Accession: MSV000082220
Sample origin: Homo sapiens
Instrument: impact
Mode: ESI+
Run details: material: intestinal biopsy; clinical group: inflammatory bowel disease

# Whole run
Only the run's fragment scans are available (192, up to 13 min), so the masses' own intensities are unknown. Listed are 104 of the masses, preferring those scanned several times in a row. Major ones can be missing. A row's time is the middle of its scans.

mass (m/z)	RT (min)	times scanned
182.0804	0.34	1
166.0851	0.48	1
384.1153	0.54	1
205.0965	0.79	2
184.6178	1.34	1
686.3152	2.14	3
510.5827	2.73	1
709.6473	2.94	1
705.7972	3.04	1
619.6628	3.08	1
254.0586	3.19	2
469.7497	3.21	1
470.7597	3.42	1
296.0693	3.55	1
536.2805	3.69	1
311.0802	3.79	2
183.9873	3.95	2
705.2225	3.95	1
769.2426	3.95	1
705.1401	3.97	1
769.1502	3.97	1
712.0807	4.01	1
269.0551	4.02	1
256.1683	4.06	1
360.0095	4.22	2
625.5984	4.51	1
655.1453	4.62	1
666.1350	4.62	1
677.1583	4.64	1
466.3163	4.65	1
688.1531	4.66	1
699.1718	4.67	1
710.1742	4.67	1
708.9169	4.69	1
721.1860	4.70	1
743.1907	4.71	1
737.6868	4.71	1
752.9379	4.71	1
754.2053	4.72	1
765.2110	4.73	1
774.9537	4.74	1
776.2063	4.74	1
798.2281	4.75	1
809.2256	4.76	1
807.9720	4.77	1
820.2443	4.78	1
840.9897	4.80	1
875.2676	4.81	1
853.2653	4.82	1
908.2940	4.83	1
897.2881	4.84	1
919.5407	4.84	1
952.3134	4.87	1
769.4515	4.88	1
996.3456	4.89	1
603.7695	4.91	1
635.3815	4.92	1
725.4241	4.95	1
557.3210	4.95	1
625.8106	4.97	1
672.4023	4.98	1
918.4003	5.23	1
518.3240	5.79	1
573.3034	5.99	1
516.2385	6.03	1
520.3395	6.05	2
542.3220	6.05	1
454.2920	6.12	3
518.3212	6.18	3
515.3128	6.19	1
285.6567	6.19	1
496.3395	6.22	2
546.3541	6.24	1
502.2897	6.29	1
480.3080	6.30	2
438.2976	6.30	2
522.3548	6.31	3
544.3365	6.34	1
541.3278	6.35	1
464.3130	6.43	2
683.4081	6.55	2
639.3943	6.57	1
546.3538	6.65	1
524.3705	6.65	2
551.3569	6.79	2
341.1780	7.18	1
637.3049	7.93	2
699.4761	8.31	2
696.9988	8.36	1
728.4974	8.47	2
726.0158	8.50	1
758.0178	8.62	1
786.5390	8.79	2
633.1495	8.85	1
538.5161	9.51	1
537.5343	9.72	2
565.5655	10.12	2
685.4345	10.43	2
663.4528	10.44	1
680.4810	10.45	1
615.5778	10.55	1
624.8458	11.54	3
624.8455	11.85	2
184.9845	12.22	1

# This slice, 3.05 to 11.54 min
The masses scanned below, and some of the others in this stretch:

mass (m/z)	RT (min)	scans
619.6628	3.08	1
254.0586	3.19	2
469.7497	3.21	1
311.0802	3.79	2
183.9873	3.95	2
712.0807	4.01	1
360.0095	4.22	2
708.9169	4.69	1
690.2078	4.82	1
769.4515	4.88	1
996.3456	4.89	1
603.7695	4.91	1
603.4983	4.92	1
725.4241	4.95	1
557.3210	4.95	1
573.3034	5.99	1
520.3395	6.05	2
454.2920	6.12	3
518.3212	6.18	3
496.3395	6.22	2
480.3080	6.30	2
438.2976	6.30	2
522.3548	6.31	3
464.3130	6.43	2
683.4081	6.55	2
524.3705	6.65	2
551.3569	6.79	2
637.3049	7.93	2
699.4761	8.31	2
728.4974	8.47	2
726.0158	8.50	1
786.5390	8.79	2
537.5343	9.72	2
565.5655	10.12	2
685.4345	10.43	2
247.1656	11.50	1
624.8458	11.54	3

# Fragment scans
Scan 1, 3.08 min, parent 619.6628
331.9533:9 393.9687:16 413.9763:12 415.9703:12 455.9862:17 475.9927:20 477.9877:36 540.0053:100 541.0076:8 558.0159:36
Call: Reads as inorganic or metal-containing ion. Confidence 0.80.

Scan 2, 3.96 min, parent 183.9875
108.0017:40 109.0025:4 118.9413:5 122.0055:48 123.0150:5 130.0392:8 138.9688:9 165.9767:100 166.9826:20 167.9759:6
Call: [M+H]+ of C7H5NOS2; best candidate, uncertain: 2-hydroxysulfanyl-1,3-benzothiazole, OSc1nc2ccccc2s1. Confidence 0.60.
Possible structures for C7H5NOS2 [M+H]+ (probability):
2-hydroxysulfanyl-1,3-benzothiazole, OSc1nc2ccccc2s1, p=0.60
not listed, p=0.40
Fragment ions:
108.0017 C6H4S+•
122.0055 C6H4NS+ loss of CH2OS
165.9767 C7H4NS2+ loss of H2O

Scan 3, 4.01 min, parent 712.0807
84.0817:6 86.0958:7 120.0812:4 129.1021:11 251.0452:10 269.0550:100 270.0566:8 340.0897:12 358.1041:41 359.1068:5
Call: Fragments with one fitting formula: 129.1021 C6H13N2O+, 86.0958 C5H12N+.

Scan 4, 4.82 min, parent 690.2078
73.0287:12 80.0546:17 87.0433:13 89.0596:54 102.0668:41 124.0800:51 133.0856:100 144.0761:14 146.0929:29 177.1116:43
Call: Fragments with one fitting formula: 89.0596 C4H9O2+, 87.0433 C4H7O2+, 73.0287 C3H5O2+. Often a marker: 89.0596 (polyethylene glycol unit); isomers are possible.

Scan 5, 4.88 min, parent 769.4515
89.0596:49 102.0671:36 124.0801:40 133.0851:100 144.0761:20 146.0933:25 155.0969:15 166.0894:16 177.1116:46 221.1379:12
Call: Fragments with one fitting formula: 89.0596 C4H9O2+. Often a marker: 89.0596 (polyethylene glycol unit); isomers are possible.

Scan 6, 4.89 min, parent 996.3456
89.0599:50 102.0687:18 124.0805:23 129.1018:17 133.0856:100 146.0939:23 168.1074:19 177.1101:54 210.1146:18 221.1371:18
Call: Fragments with one fitting formula: 89.0599 C4H9O2+. Often a marker: 89.0599 (polyethylene glycol unit); isomers are possible.

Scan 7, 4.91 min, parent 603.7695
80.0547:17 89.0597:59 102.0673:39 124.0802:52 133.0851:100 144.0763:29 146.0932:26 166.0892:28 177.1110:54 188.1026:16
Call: Fragments with one fitting formula: 89.0597 C4H9O2+. Often a marker: 89.0597 (polyethylene glycol unit); isomers are possible.

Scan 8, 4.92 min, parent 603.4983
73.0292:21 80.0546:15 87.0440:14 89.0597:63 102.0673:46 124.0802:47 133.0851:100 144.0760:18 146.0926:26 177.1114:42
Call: Fragments with one fitting formula: 89.0597 C4H9O2+, 87.0440 C4H7O2+, 73.0292 C3H5O2+. Often a marker: 89.0597 (polyethylene glycol unit); isomers are possible.

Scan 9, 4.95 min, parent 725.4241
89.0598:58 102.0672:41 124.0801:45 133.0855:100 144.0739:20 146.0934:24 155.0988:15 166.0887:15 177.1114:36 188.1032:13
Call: Fragments with one fitting formula: 89.0598 C4H9O2+. Often a marker: 89.0598 (polyethylene glycol unit); isomers are possible.

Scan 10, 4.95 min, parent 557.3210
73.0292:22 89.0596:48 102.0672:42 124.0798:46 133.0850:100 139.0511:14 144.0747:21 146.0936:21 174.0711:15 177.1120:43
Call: Fragments with one fitting formula: 89.0596 C4H9O2+, 73.0292 C3H5O2+. Often a marker: 89.0596 (polyethylene glycol unit); isomers are possible.

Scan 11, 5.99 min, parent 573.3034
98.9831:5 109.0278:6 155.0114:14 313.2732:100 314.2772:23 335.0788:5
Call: Likely the lipid LPI 16:0 (C25H49O12P, [M+H]+). Confidence 0.89.
Fragment ions:
98.9831 H4O4P+
109.0278 C6H5O2+
313.2732 C19H37O3+

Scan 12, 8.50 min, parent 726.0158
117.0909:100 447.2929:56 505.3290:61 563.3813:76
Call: Tentative composition C28H17NNaO21+. Some main peaks are unassigned, so the spectrum may be mixed.

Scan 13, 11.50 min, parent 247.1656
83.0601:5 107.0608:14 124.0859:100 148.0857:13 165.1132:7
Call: Tentative composition C12H19N6+. Confidence 0.74.
Fragment ions:
83.0601 C4H7N2+
107.0608 C6H7N2+
124.0859 C6H10N3+
148.0857 C8H10N3+ loss of C4H9N3
165.1132 C8H13N4+ loss of C4H6N2

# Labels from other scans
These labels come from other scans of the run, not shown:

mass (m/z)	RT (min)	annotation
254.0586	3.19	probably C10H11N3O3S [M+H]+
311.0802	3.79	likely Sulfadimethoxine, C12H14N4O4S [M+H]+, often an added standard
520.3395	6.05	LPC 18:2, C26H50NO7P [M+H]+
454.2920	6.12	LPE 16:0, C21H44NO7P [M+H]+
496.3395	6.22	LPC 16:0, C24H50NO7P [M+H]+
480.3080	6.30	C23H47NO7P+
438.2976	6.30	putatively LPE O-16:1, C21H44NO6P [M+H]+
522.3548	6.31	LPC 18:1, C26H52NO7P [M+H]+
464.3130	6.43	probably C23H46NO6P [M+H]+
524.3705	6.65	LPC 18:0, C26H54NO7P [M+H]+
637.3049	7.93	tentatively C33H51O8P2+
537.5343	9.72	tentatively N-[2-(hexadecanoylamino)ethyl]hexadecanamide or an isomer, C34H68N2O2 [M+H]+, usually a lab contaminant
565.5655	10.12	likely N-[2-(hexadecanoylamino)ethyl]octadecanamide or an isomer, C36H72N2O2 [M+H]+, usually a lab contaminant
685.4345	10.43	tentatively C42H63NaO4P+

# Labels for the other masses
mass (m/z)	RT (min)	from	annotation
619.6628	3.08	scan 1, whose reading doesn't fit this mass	no label
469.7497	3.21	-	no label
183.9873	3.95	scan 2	tentatively 2-hydroxysulfanyl-1,3-benzothiazole, C7H5NOS2 [M+H]+, usually a lab contaminant
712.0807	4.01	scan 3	no label
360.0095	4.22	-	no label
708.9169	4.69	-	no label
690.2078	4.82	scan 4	no label
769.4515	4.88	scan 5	no label
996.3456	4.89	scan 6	no label
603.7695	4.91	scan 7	no label
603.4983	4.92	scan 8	no label
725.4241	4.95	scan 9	no label
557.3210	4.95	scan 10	no label
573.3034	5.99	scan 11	likely LPI 16:0, C25H49O12P [M+H]+
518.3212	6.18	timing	probably [M+Na]+ of the molecule that gives 496.3395 (LPC 16:0)
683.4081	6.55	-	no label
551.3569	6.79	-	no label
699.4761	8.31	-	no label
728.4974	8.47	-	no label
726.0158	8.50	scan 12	tentatively C28H17NNaO21+ (the spectrum may be mixed)
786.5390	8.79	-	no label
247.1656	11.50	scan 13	tentatively C12H19N6+
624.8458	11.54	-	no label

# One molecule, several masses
- At 6.22 min, 2 masses probably come from one molecule, LPC 16:0 (C24H50NO7P): 496.3395 [M+H]+ and 518.3212 [M+Na]+.